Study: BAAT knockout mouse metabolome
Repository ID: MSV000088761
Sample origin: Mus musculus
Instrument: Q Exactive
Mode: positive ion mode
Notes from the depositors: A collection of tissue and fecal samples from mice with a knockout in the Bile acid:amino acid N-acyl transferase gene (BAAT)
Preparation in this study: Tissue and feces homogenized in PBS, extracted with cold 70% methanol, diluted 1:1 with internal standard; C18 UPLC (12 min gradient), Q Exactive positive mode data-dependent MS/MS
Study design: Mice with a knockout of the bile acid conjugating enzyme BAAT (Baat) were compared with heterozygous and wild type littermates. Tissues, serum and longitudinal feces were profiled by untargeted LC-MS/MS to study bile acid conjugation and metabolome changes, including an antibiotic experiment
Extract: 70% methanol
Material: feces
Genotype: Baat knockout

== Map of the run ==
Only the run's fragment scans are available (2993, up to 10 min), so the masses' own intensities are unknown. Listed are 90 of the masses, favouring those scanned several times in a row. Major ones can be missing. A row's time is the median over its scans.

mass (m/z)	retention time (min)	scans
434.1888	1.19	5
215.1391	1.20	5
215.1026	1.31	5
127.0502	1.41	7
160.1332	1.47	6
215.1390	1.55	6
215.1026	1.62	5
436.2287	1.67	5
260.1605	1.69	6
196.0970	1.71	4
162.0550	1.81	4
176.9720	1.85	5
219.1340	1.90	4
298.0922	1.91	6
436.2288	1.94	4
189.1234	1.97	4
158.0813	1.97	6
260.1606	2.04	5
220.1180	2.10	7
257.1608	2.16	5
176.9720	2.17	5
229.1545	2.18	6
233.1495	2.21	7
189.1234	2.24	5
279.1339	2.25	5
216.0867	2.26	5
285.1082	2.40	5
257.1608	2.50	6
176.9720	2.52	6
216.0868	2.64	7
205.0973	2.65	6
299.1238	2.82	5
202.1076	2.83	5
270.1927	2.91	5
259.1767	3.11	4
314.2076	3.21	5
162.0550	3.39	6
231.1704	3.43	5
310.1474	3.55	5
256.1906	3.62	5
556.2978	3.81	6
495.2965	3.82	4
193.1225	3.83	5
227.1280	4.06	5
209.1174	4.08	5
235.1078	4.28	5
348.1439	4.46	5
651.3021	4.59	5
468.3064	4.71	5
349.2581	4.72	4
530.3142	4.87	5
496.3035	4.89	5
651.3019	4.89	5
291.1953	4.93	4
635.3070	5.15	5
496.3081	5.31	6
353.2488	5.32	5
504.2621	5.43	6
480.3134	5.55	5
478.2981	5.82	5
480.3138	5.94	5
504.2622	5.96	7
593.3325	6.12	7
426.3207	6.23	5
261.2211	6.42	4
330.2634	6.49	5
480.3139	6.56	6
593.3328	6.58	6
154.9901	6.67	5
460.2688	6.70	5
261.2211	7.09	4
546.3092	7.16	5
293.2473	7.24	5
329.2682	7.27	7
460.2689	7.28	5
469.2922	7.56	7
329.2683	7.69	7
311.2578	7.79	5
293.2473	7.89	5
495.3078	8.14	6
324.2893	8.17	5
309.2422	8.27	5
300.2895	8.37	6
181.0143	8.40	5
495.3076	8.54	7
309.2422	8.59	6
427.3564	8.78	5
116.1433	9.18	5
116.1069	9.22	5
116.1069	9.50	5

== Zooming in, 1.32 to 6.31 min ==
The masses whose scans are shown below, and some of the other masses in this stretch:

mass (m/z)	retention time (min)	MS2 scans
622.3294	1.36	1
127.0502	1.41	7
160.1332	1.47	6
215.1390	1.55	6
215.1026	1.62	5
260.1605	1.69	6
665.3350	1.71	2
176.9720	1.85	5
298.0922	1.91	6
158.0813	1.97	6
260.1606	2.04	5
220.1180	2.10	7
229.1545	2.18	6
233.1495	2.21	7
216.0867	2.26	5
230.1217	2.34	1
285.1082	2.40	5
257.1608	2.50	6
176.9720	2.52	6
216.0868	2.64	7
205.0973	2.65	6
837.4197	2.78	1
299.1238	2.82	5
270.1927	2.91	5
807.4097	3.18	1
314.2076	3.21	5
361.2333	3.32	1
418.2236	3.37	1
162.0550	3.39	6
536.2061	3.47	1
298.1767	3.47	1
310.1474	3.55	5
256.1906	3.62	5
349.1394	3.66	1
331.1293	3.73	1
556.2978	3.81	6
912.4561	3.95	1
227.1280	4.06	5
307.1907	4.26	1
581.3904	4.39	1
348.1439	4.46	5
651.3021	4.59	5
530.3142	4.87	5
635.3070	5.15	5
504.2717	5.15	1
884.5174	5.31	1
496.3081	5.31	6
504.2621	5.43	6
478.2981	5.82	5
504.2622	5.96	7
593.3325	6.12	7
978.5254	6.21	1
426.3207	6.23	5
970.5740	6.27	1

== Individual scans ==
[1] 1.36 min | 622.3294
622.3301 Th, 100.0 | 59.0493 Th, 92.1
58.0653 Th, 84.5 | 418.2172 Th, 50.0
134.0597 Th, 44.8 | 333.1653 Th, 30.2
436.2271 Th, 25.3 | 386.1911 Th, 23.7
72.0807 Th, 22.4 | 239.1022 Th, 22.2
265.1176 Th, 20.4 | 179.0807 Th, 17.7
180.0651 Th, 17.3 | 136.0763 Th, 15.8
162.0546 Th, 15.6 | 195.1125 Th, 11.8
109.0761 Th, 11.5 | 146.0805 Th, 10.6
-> Best ion formula, uncertain: C25H45N9NaO8+. This ion alone may not settle the call.
Peak assignments:
- 622.3301 = C25H45N9NaO8+ (precursor)
- 195.1125 = C10H15N2O2+
- 180.0651 = C9H10NO3+
- 179.0807 = C9H11N2O2+
- 162.0546 = C9H8NO2+
- 146.0805 = C6H12NO3+
- 136.0763 = C8H10NO+
- 134.0597 = C8H8NO+
- 109.0761 = C6H9N2+
- 72.0807 = C4H10N+
- 59.0493 = C3H7O+
- 58.0653 = C3H8N+

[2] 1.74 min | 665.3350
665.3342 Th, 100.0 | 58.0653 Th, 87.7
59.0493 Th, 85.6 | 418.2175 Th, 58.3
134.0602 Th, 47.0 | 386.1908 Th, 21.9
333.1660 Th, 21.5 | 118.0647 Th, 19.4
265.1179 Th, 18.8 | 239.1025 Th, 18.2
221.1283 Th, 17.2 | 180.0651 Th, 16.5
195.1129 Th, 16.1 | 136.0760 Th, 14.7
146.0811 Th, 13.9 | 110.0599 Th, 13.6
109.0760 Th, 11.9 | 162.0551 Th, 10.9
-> By mass alone: 146.0811 C6H12NO3+, 136.0760 C8H10NO+, 118.0647 C8H8N+, 110.0599 C6H8NO+, 109.0760 C6H9N2+, 59.0493 C3H7O+, 58.0653 C3H8N+. Ranked ion formulas (unconfirmed): C27H49N6O13+, score 0.22. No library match.

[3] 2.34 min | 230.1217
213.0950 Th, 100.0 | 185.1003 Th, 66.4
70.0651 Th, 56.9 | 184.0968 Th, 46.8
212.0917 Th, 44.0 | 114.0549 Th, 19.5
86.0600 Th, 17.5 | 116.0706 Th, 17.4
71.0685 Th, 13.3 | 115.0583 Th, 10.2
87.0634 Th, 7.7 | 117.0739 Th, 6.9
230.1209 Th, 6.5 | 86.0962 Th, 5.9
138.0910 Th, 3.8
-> Likely formula C10H16N2O4 ([M+H]+, ion C10H17N2O4+). Likely class: Carboxylic acids and derivatives. The selected precursor is its M+1 isotope peak.

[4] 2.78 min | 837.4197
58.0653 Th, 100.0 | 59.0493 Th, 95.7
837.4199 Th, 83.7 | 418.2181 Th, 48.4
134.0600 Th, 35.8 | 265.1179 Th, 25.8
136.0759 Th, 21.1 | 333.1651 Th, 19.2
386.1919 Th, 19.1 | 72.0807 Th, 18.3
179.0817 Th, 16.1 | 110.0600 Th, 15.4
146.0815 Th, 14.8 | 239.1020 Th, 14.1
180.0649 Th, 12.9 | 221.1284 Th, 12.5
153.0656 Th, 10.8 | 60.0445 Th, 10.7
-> Best ion formula, uncertain: C34H61N8O16+. This ion alone may not settle the call.
Peak assignments:
- 837.4199 = C34H61N8O16+ (precursor)
- 333.1651 = C14H25N2O7+
- 265.1179 = C13H17N2O4+
- 239.1020 = C11H15N2O4+
- 221.1284 = C12H17N2O2+
- 180.0649 = C9H10NO3+
- 179.0817 = C9H11N2O2+
- 153.0656 = C7H9N2O2+
- 146.0815 = C6H12NO3+
- 136.0759 = C8H10NO+
- 134.0600 = C8H8NO+
- 110.0600 = C6H8NO+
- 72.0807 = C4H10N+
- 60.0445 = C2H6NO+
- 59.0493 = C3H7O+
- 58.0653 = C3H8N+

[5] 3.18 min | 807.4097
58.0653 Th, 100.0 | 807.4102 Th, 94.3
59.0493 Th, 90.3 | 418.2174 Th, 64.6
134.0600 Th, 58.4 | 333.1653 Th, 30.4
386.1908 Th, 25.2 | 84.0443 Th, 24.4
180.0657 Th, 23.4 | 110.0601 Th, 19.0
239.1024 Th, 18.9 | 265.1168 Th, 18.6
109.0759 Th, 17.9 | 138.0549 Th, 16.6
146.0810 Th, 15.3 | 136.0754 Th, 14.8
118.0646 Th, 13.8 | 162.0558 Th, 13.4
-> By mass alone: 146.0810 C6H12NO3+, 138.0549 C7H8NO2+, 136.0754 C8H10NO+, 118.0646 C8H8N+, 110.0601 C6H8NO+, 109.0759 C6H9N2+, 84.0443 C4H6NO+, 59.0493 C3H7O+, 58.0653 C3H8N+. No confident formula. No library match.

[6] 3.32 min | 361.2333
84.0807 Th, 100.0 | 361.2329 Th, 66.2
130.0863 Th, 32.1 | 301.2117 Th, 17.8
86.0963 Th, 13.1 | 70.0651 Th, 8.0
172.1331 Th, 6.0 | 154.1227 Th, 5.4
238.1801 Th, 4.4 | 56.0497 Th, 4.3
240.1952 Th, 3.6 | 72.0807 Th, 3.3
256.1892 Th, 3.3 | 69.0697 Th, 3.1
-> Likely formula C17H32N2O6 ([M+H]+, ion C17H33N2O6+).
Peak assignments:
- 361.2329 = C17H33N2O6+ (precursor)
- 301.2117 = C15H29N2O4+ loss of C2H4O2
- 238.1801 = C14H24NO2+
- 172.1331 = C9H18NO2+
- 154.1227 = C9H16NO+
- 130.0863 = C6H12NO2+
- 86.0963 = C5H12N+
- 84.0807 = C5H10N+
- 70.0651 = C4H8N+
- 56.0497 = C3H6N+

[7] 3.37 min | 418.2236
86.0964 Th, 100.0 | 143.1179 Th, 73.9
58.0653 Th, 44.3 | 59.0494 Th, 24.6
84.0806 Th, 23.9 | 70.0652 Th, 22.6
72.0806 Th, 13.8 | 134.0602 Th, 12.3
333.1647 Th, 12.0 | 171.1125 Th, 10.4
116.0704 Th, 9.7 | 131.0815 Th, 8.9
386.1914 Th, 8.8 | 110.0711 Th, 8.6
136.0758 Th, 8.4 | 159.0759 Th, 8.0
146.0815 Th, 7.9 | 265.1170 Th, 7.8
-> By mass alone: 171.1125 C8H15N2O2+, 159.0759 C6H11N2O3+, 146.0815 C6H12NO3+, 143.1179 C7H15N2O+, 136.0758 C8H10NO+, 131.0815 C5H11N2O2+, 116.0704 C5H10NO2+, 110.0711 C5H8N3+, 86.0964 C5H12N+, 84.0806 C5H10N+, 72.0806 C4H10N+, 70.0652 C4H8N+, 59.0494 C3H7O+, 58.0653 C3H8N+. Ranked ion formulas (unconfirmed): C24H28N5O2+, score 0.21. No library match.

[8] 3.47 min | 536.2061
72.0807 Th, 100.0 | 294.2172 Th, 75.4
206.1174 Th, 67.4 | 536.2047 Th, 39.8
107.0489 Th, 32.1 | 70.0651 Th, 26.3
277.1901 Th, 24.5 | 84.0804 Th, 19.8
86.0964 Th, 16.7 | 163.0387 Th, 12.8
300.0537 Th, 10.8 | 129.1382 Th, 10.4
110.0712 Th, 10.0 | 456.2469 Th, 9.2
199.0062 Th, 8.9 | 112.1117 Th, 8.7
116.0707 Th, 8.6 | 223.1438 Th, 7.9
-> Likely formula C25H33N3O8S ([M+H]+, ion C25H34N3O8S+).
Peak assignments:
- 536.2047 = C25H34N3O8S+ (precursor)
- 300.0537 = C12H14NO6S+
- 294.2172 = C16H28N3O2+
- 277.1901 = C16H25N2O2+
- 223.1438 = C12H19N2O2+
- 206.1174 = C12H16NO2+
- 199.0062 = C8H7O4S+
- 163.0387 = C9H7O3+
- 129.1382 = C7H17N2+
- 116.0707 = C5H10NO2+
- 112.1117 = C7H14N+
- 110.0712 = C5H8N3+
- 107.0489 = C7H7O+
- 86.0964 = C5H12N+
- 84.0804 = C5H10N+
- 72.0807 = C4H10N+
- 70.0651 = C4H8N+

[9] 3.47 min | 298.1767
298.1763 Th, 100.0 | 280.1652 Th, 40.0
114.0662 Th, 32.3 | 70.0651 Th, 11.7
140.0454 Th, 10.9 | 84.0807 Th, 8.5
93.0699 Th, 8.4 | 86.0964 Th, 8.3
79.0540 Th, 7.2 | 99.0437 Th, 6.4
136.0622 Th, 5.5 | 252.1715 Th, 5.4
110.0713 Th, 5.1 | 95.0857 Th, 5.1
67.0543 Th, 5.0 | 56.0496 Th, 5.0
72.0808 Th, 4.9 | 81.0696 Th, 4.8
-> Best ion formula, uncertain: C14H24N3O4+. Likely class: Carboxylic acids and derivatives. A better scan would help confirm this.
Peak assignments:
- 298.1763 = C14H24N3O4+ (precursor)
- 280.1652 = C14H22N3O3+ loss of H2O
- 140.0454 = C5H6N3O2+
- 136.0622 = C7H8N2O+•
- 114.0662 = C4H8N3O+
- 110.0713 = C5H8N3+
- 99.0437 = C5H7O2+
- 95.0857 = C7H11+
- 93.0699 = C7H9+
- 86.0964 = C5H12N+
- 84.0807 = C5H10N+
- 81.0696 = C6H9+
- 79.0540 = C6H7+
- 72.0808 = C4H10N+
- 70.0651 = C4H8N+
- 67.0543 = C5H7+
- 56.0496 = C3H6N+

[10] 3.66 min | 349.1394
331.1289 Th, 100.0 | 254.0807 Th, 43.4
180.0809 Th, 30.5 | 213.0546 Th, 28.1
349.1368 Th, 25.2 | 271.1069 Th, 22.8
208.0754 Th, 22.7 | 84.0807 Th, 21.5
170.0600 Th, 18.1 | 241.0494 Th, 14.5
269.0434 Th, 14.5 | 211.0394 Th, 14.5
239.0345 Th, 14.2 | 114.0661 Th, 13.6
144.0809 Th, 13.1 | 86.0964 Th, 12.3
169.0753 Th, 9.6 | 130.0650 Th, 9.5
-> Likely formula C17H20N2O6 ([M+H]+, ion C17H21N2O6+).
Peak assignments:
- 349.1368 = C17H21N2O6+ (precursor)
- 331.1289 = C17H19N2O5+ loss of H2O
- 271.1069 = C15H15N2O3+ loss of C2H6O3
- 254.0807 = C15H12NO3+
- 241.0494 = C14H9O4+
- 213.0546 = C13H9O3+
- 208.0754 = C14H10NO+
- 180.0809 = C13H10N+
- 170.0600 = C11H8NO+
- 169.0753 = C11H9N2+
- 144.0809 = C10H10N+
- 130.0650 = C9H8N+
- 86.0964 = C5H12N+
- 84.0807 = C5H10N+

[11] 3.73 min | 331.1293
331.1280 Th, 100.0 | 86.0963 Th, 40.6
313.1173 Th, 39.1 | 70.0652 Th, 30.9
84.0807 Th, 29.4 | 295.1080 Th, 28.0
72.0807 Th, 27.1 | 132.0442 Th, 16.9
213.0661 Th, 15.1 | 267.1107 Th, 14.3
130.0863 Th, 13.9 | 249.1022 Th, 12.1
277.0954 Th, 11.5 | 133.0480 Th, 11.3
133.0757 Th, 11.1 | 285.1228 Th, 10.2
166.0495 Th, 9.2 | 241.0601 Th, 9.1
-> Ion formula C12H24N2NaO5S+; adduct and structure open. This ion alone may not settle the call.
Peak assignments:
- 331.1280 = C12H24N2NaO5S+ (precursor)
- 213.0661 = C7H14N2NaO2S+
- 166.0495 = C8H8NO3+
- 133.0757 = C8H9N2+
- 132.0442 = C8H6NO+
- 130.0863 = C6H12NO2+
- 86.0963 = C5H12N+
- 84.0807 = C5H10N+
- 72.0807 = C4H10N+
- 70.0652 = C4H8N+

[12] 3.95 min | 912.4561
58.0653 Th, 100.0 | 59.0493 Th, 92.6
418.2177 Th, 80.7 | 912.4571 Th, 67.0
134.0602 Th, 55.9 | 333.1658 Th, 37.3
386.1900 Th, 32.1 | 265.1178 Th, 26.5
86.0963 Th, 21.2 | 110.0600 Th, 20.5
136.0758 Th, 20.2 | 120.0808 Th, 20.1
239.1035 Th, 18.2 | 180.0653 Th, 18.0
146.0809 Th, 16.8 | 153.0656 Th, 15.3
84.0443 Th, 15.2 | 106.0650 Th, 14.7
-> Best ion formula, uncertain: C42H62N11O12+. This ion alone may not settle the call.
Peak assignments:
- 912.4571 = C42H62N11O12+ (precursor)
- 265.1178 = C13H17N2O4+
- 239.1035 = C12H11N6+
- 180.0653 = C9H10NO3+
- 153.0656 = C7H9N2O2+
- 146.0809 = C6H12NO3+
- 136.0758 = C8H10NO+
- 134.0602 = C8H8NO+
- 120.0808 = C8H10N+
- 110.0600 = C6H8NO+
- 106.0650 = C7H8N+
- 86.0963 = C5H12N+
- 84.0443 = C4H6NO+
- 59.0493 = C3H7O+
- 58.0653 = C3H8N+

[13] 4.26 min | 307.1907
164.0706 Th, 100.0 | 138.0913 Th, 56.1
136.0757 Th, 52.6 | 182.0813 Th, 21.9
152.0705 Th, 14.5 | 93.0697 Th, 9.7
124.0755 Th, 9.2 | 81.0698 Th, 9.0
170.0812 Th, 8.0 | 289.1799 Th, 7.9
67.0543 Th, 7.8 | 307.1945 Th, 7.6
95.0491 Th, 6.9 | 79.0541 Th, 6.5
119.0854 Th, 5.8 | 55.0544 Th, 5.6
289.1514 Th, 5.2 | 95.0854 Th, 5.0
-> By mass alone: 119.0854 C9H11+, 95.0854 C7H11+, 95.0491 C6H7O+, 93.0697 C7H9+, 81.0698 C6H9+, 79.0541 C6H7+, 67.0543 C5H7+, 55.0544 C4H7+. No confident formula. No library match.

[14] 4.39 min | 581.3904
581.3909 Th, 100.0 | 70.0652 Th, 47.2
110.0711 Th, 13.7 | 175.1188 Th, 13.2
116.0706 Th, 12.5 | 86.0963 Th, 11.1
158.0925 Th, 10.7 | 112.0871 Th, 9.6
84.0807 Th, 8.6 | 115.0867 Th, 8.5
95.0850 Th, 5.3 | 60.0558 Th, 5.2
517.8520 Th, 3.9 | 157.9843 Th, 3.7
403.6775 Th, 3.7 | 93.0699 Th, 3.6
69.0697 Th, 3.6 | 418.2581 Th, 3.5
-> Ranked ion formulas (unconfirmed): C30H53N4O7+, score 0.87. Top candidate: [M+H]+ of C30H52N4O7. Assuming C30H53N4O7+: assigned product ions: 418.2581 C24H36NO5+, 175.1188 C6H15N4O2+, 158.0925 C6H12N3O2+, 116.0706 C5H10NO2+, 115.0867 C5H11N2O+, 112.0871 C5H10N3+, 110.0711 C5H8N3+, 95.0850 C7H11+, 93.0699 C7H9+, 86.0963 C5H12N+, 84.0807 C5H10N+, 70.0652 C4H8N+, 69.0697 C5H9+. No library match.

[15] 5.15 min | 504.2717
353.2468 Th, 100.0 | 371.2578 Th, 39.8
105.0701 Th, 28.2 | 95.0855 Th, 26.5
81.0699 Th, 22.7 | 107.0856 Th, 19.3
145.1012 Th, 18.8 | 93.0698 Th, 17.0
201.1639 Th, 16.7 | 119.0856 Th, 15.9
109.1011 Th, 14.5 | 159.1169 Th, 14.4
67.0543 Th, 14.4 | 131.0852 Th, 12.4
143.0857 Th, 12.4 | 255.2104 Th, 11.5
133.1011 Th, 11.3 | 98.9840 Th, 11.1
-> By mass alone: 159.1169 C12H15+, 145.1012 C11H13+, 143.0857 C11H11+, 133.1011 C10H13+, 131.0852 C10H11+, 119.0856 C9H11+, 109.1011 C8H13+, 107.0856 C8H11+, 105.0701 C8H9+, 95.0855 C7H11+, 93.0698 C7H9+, 81.0699 C6H9+, 67.0543 C5H7+. Ranked ion formulas (unconfirmed): C24H43NO8P+, score 0.36. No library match.

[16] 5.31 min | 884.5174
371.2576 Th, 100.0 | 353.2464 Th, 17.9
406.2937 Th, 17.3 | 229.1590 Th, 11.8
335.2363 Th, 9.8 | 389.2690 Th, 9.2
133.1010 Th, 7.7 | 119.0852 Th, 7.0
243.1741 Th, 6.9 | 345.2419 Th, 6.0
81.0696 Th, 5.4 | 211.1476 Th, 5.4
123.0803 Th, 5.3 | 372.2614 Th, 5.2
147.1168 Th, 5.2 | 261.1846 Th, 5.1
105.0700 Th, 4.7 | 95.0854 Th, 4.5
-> By mass alone: 147.1168 C11H15+, 133.1010 C10H13+, 123.0803 C8H11O+, 119.0852 C9H11+, 81.0696 C6H9+. No confident formula. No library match.

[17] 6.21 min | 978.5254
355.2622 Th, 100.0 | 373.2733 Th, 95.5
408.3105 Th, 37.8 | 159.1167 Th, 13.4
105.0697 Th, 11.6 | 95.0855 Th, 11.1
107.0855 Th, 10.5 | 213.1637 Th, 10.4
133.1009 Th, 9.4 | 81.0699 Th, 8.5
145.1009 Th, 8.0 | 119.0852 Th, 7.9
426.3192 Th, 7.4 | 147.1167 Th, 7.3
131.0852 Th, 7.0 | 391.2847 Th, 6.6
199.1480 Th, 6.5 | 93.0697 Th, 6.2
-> Best ion formula, uncertain: C47H80NO20+.
Peak assignments:
- 408.3105 = C24H42NO4+
- 391.2847 = C24H39O4+
- 373.2733 = C24H37O3+
- 355.2622 = C24H35O2+
- 213.1637 = C16H21+
- 199.1480 = C15H19+
- 159.1167 = C12H15+
- 147.1167 = C11H15+
- 145.1009 = C11H13+
- 133.1009 = C10H13+
- 131.0852 = C10H11+
- 119.0852 = C9H11+
- 107.0855 = C8H11+
- 105.0697 = C8H9+
- 95.0855 = C7H11+
- 93.0697 = C7H9+
- 81.0699 = C6H9+

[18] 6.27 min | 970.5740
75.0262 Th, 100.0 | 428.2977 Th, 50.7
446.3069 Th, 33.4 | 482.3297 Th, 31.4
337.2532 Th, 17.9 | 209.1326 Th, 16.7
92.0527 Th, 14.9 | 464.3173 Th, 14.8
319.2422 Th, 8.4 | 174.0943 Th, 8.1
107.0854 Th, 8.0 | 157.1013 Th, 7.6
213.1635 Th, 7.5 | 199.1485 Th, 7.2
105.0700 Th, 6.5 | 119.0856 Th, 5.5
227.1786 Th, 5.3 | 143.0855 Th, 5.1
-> By mass alone: 157.1013 C12H13+, 143.0855 C11H11+, 119.0856 C9H11+, 107.0854 C8H11+, 105.0700 C8H9+. No confident formula. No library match.

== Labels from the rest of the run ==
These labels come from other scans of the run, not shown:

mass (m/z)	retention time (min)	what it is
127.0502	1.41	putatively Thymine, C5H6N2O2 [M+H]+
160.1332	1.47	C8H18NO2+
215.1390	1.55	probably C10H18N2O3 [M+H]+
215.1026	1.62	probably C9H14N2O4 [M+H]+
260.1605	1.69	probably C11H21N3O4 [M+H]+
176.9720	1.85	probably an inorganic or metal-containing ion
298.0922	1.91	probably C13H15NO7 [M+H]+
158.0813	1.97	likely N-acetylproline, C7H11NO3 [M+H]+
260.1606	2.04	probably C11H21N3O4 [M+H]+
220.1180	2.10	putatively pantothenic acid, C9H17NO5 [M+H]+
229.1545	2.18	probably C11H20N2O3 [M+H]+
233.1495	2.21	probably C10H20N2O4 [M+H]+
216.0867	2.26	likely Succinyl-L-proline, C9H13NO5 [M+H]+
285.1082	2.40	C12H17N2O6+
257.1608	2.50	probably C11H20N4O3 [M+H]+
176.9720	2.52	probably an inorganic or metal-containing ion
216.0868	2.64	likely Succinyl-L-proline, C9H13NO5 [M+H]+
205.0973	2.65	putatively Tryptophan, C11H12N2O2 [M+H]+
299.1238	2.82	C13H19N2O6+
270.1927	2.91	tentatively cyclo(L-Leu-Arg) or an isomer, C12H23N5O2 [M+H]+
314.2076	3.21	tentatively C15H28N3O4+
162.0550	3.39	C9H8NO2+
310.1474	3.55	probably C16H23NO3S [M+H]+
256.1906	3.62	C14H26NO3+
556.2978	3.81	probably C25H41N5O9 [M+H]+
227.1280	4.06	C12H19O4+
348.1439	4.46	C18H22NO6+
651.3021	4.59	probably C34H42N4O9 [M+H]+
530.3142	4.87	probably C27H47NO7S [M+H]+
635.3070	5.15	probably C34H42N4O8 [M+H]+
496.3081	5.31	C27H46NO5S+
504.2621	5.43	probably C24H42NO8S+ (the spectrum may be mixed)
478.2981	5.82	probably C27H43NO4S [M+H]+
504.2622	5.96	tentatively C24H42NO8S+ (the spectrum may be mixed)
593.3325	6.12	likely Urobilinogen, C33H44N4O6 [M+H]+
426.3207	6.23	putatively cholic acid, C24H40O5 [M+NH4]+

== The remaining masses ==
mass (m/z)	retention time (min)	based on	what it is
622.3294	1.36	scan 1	tentatively C25H45N9NaO8+
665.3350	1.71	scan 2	unassigned
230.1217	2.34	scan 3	perhaps an isotope peak of C10H17N2O4+
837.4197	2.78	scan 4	tentatively C34H61N8O16+
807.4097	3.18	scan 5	unassigned
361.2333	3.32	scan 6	probably C17H32N2O6 [M+H]+
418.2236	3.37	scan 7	unassigned
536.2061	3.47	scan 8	probably C25H33N3O8S [M+H]+
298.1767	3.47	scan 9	tentatively C14H24N3O4+
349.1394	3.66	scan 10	probably C17H20N2O6 [M+H]+
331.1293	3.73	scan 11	probably C12H24N2NaO5S+
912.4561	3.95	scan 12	tentatively C42H62N11O12+
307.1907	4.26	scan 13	unassigned
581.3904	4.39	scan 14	unassigned
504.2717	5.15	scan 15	unassigned
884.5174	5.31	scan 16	unassigned
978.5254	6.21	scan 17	tentatively C47H80NO20+
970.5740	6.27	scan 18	unassigned